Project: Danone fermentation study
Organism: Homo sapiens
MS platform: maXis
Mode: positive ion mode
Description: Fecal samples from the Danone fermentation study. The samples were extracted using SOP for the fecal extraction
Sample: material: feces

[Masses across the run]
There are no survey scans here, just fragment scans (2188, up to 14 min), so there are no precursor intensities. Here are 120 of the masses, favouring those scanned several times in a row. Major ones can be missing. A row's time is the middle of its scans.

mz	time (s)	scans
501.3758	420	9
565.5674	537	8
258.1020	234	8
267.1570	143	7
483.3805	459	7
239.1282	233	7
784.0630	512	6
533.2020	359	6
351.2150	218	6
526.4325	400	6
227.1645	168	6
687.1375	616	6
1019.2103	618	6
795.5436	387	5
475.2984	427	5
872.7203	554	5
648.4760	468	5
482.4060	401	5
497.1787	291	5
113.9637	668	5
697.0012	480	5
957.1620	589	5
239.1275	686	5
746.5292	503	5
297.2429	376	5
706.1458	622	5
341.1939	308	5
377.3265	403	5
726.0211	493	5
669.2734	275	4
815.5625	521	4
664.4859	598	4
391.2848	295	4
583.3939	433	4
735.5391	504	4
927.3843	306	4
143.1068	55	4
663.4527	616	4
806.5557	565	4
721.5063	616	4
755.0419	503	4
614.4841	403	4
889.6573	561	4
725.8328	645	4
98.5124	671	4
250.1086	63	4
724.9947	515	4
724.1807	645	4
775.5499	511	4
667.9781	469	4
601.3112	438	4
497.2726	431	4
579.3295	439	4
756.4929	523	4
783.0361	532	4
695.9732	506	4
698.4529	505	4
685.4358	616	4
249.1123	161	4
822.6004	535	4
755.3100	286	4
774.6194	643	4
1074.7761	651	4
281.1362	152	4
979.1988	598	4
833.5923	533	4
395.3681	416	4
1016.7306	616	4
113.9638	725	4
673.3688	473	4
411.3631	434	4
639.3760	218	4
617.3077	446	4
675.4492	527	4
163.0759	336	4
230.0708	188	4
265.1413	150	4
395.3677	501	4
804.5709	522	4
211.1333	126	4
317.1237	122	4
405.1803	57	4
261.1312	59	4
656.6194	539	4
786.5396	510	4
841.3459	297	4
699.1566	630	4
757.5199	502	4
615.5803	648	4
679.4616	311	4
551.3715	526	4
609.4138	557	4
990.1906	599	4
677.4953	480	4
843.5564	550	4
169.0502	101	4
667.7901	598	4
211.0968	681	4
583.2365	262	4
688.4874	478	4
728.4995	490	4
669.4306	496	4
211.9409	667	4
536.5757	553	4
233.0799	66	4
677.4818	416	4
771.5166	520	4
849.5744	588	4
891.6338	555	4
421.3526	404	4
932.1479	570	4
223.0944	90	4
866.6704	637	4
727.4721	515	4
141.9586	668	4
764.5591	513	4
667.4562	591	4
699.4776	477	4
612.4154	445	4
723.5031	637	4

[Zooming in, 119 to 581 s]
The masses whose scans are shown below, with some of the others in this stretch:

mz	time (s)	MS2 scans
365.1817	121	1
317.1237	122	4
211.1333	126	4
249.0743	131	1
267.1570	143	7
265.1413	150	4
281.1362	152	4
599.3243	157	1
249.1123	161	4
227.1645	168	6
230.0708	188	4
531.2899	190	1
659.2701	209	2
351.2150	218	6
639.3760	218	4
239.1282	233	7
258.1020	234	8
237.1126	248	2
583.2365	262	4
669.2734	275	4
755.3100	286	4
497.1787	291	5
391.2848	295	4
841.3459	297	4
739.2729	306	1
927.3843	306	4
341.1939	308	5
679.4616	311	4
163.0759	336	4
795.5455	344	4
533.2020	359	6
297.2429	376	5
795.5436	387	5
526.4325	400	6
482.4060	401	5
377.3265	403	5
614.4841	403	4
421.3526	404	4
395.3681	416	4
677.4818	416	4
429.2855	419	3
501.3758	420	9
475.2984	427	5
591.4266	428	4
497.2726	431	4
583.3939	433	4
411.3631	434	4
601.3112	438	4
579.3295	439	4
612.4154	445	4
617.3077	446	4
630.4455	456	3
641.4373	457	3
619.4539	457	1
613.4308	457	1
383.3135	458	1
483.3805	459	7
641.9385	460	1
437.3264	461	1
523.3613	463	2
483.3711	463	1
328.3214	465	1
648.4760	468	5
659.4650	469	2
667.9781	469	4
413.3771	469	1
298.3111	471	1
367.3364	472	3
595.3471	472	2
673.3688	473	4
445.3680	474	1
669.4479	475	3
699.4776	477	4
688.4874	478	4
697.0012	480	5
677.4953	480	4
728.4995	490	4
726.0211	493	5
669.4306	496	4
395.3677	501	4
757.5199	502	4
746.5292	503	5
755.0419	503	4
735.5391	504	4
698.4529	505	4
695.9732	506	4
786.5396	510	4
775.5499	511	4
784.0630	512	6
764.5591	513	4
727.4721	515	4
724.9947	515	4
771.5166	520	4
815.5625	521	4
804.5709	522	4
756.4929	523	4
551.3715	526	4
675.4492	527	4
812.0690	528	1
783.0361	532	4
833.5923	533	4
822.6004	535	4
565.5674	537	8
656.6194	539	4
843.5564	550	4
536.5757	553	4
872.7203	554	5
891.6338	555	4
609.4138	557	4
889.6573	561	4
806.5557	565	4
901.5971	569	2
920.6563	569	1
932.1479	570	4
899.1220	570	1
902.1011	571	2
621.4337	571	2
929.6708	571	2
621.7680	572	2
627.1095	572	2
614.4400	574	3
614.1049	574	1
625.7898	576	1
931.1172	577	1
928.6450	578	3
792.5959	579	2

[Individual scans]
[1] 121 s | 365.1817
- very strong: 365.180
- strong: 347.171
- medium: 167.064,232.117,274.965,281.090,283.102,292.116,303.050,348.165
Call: Candidate ion formulas, none certain: C17H25N4O5+ 0.10. Precursor loses H2O to 347.171.

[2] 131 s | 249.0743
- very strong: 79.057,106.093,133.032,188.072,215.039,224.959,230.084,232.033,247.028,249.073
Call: Composition C11H14NaO5+; not identified further. Another ion of the same compound would help confirm this. Some main peaks are unassigned, so the spectrum may be mixed.

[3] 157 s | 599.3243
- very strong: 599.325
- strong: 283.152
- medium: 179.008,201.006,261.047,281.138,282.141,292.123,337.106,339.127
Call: Tentative composition C25H52NaO14+. Another ion of the same compound would help confirm this.

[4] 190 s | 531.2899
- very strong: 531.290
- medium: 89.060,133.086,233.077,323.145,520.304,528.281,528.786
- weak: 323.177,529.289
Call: Fragments with one fitting formula: 133.086 C6H13O3+, 89.060 C4H9O2+. Often a marker: 133.086 (polyethylene glycol unit), 89.060 (polyethylene glycol unit); isomers are possible.

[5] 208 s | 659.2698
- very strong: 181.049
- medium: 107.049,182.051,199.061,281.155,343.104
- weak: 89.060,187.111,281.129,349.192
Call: Composition C34H43O13+; not identified further. Confidence 0.91.
Fragment ions:
  281.155: C19H21O2+
  181.049: C9H9O4+
  107.049: C7H7O+

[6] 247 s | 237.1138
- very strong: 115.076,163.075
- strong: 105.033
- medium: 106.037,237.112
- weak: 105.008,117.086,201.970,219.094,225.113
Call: C13H17O4+; most likely C13H16O4 as [M+H]+. No structure assigned. Confidence 0.97. Likely class: Benzene and substituted derivatives.
Structure candidates for C13H16O4 [M+H]+, most likely first:
  3-propanoyloxypropyl benzoate, CCC(=O)OCCCOC(=O)c1ccccc1 11%
  CC(=O)COCC(C)OC(=O)c1ccccc1 (in silico) 5%
  other 84%
Fragment ions:
  237.112: C13H17O4+ (precursor)
  163.075: C10H11O2+
  115.076: C6H11O2+
  105.033: C7H5O+

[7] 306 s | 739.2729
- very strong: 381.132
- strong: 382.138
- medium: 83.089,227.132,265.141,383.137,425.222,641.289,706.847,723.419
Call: Composition C40H44NaO12+; not identified further. Confidence 0.98.
Fragment ions:
  265.141: C13H22NaO4+

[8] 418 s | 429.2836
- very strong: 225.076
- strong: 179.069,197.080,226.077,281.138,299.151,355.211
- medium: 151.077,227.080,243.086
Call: C23H41O7+; most likely C23H40O7 as [M+H]+. No structure assigned. Confidence 0.91.
Fragment ions:
  355.211: C19H31O6+
  243.086: C11H15O6+
  225.076: C11H13O5+
  197.080: C10H13O4+
  179.069: C10H11O3+

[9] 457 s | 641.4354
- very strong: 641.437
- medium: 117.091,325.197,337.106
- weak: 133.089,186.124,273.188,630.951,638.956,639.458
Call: Fragments with one fitting formula: 117.091 C6H13O2+.

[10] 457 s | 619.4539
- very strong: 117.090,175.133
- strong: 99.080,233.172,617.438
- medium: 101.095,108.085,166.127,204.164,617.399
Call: No annotation.

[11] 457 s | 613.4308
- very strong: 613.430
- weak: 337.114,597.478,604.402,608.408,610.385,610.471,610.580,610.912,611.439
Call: Tentative composition C32H62NaO9+. Another ion of the same compound would help confirm this.

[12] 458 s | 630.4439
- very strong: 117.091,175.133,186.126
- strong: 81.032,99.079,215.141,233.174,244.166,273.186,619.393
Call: Unknown.

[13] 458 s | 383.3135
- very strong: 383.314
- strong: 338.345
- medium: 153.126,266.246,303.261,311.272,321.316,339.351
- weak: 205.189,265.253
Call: Not annotated.

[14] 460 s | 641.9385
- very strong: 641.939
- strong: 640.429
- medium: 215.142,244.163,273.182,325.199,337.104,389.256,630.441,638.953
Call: Not annotated.

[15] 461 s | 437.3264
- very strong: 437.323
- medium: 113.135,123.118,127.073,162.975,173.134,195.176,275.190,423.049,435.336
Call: Tentative composition C26H45O5+. This scan alone may not settle the call.

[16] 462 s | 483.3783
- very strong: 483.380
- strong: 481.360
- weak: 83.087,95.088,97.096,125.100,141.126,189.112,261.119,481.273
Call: Tentative composition C30H52NaO3+. This scan alone may not settle the call.

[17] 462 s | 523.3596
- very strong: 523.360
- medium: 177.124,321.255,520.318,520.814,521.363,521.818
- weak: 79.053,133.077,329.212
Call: Tentative composition C30H51O7+. This scan alone may not settle the call.

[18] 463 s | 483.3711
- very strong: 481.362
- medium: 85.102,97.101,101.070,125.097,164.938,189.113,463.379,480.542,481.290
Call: Fragments with one fitting formula: 125.097 C8H13O+, 101.070 C4H9N2O+, 97.101 C7H13+.

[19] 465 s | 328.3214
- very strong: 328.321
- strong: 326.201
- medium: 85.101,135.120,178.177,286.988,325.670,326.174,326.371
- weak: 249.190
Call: Composition C20H42NO2+; not identified further.

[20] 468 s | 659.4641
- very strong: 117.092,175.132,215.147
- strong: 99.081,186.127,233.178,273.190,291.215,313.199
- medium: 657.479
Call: Fragments with one fitting formula: 99.081 C6H11O+.

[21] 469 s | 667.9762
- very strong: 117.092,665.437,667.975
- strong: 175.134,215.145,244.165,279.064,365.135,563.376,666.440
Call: Fragments with one fitting formula: 117.092 C6H13O2+.

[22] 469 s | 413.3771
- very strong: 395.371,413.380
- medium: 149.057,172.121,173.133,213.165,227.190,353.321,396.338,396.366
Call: Fragments with one fitting formula: 173.133 C13H17+.

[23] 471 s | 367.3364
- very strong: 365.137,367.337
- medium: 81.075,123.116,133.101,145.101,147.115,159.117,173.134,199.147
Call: Composition C27H43+; not identified further. This scan alone may not settle the call.

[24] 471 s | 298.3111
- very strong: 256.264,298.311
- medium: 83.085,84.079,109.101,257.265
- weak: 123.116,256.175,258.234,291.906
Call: C19H40NO+; most likely C19H39NO as [M+H]+. No structure assigned. Confidence 0.92. Likely class: Fatty Acyls. This scan alone may not settle the call.
Fragment ions:
  298.311: C19H40NO+ (precursor)
  256.264: C16H34NO+
  109.101: C8H13+
  83.085: C6H11+

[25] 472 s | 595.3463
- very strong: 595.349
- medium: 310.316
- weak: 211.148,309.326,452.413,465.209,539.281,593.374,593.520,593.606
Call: Tentative composition C30H52NaO10+. Another ion of the same compound would help confirm this.

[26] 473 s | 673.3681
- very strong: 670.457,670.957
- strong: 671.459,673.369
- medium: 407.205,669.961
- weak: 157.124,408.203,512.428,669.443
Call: Tentative composition C39H54NaO8+. Another ion of the same compound would help confirm this. Some main peaks are unassigned, so the spectrum may be mixed.

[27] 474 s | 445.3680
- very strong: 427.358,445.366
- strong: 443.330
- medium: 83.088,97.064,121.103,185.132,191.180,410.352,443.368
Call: Composition C29H49O3+; not identified further.

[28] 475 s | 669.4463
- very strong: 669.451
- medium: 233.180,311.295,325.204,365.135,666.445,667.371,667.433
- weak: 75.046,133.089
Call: Unassigned.

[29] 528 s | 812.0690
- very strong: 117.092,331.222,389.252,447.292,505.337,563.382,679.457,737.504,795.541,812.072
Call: Not annotated.

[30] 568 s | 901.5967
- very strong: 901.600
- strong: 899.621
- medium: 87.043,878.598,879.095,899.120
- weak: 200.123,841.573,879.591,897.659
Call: Precursor loses C2H4O2 to 841.573. Fragments with one fitting formula: 87.043 C4H7O2+.

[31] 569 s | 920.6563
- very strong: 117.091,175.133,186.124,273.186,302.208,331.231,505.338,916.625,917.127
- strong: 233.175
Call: Unassigned.

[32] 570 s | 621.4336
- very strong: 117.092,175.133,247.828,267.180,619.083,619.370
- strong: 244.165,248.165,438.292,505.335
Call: Fragments with one fitting formula: 117.092 C6H13O2+.

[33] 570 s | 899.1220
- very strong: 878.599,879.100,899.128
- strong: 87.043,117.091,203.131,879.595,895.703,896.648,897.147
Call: Fragments with one fitting formula: 117.091 C6H13O2+, 87.043 C4H7O2+.

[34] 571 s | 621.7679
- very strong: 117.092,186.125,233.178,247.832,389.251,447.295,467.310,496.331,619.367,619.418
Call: Fragments with one fitting formula: 117.092 C6H13O2+.

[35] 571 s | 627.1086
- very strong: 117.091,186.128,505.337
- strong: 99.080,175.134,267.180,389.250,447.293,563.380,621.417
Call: Tentative composition C20H29N4O15P2+. Some main peaks are unassigned, so the spectrum may be mixed.

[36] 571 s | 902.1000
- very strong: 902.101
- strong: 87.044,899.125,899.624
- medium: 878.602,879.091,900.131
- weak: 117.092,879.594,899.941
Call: Fragments with one fitting formula: 117.092 C6H13O2+, 87.044 C4H7O2+.

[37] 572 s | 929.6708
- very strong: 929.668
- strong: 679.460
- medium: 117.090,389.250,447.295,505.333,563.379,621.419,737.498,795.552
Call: Unassigned.

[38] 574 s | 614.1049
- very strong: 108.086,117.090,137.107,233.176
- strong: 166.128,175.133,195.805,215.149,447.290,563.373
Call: Fragments with one fitting formula: 137.107 C8H13N2+.

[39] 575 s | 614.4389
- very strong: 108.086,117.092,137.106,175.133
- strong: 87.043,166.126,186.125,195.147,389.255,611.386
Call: Fragments with one fitting formula: 137.106 C8H13N2+, 117.092 C6H13O2+.

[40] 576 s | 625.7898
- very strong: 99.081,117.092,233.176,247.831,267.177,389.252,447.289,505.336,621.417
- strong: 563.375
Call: Fragments with one fitting formula: 117.092 C6H13O2+, 99.081 C6H11O+.

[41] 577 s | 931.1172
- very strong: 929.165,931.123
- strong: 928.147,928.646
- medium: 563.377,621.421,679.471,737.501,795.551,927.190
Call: No confident match or formula.

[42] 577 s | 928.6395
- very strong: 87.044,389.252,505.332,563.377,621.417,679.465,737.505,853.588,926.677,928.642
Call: Fragments with one fitting formula: 87.044 C4H7O2+.

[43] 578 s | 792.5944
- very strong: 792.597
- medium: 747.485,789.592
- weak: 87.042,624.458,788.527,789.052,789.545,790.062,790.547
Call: Tentative composition C44H83NNaO9+. Another ion of the same compound would help confirm this.

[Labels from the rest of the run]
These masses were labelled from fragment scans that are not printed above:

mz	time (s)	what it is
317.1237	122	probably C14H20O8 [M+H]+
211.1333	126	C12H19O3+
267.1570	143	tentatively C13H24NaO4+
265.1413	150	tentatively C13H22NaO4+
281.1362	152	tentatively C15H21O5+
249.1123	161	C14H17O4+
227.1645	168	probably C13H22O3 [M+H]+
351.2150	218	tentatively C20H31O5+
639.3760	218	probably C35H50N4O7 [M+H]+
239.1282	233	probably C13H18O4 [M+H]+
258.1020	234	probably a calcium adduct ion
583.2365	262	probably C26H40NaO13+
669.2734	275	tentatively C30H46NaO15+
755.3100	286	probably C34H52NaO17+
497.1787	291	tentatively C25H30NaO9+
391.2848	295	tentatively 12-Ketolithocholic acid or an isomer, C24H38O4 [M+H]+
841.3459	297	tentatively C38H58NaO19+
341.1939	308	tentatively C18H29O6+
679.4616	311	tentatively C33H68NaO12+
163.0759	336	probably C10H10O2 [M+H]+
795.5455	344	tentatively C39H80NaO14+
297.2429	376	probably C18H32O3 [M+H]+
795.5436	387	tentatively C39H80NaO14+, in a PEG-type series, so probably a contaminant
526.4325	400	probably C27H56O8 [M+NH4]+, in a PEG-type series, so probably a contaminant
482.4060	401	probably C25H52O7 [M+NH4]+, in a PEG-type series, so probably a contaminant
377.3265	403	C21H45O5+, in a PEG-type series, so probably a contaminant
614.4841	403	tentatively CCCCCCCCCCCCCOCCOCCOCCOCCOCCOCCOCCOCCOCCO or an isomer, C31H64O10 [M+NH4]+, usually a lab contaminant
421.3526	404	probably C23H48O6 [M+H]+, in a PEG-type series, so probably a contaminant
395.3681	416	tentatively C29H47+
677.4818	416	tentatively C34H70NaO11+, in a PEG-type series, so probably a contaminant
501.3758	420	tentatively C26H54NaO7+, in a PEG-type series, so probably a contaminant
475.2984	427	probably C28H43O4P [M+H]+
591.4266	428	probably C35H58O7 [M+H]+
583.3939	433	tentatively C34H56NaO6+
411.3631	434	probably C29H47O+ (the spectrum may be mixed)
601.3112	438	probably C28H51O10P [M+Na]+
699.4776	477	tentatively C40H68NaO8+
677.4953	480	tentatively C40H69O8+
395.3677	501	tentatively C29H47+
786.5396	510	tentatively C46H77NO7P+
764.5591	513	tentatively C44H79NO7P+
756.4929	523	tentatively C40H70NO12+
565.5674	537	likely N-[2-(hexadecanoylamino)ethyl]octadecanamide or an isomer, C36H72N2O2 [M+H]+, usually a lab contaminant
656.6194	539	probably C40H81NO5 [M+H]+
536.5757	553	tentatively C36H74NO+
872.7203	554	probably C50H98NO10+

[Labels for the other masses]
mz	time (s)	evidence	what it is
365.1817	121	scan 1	no label
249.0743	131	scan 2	probably C11H14NaO5+ (the spectrum may be mixed)
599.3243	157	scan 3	tentatively C25H52NaO14+
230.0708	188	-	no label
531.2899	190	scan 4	no label
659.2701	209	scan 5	C34H43O13+
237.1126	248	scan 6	probably C13H16O4 [M+H]+
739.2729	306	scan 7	C40H44NaO12+
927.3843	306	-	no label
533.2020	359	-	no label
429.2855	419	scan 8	probably C23H40O7 [M+H]+
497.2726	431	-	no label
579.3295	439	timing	probably [M+H]+ of the molecule that gives 601.3112 (C28H51O10P)
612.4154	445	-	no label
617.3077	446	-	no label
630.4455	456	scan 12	no label
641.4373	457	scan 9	no label
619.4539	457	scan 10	no label
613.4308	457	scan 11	tentatively C32H62NaO9+
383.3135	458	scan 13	no label
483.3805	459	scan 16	tentatively C30H52NaO3+
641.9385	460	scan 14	no label
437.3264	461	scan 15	tentatively C26H45O5+
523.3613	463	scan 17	tentatively C30H51O7+
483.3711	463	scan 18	no label
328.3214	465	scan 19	probably C20H42NO2+
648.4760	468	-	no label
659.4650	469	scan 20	no label
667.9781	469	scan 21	no label
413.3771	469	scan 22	no label
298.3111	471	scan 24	probably C19H39NO [M+H]+
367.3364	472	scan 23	probably C27H43+
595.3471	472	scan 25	tentatively C30H52NaO10+
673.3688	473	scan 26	tentatively C39H54NaO8+ (the spectrum may be mixed)
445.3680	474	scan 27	probably C29H49O3+
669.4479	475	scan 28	no label
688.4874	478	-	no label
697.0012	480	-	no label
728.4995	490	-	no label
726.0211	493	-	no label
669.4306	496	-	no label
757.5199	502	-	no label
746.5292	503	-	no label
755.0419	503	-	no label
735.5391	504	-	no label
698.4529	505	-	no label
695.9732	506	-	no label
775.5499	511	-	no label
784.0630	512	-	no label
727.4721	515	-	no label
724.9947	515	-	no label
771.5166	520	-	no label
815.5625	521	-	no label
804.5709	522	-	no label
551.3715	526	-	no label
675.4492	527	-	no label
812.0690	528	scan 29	no label
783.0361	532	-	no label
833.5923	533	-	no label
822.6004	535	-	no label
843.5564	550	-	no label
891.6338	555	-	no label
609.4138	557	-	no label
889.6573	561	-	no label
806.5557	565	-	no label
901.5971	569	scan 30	no label
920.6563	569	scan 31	no label
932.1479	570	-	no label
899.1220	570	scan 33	no label
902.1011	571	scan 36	no label
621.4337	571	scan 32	no label
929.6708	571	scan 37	no label
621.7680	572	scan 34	no label
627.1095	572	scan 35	tentatively C20H29N4O15P2+ (the spectrum may be mixed)
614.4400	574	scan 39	no label
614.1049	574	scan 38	no label
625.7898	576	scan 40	no label
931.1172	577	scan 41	no label
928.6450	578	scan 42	no label
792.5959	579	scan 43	tentatively C44H83NNaO9+

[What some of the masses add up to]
- At 438 s, 2 masses probably come from one molecule, C28H51O10P: 601.3112 [M+Na]+ and 579.3295 [M+H]+.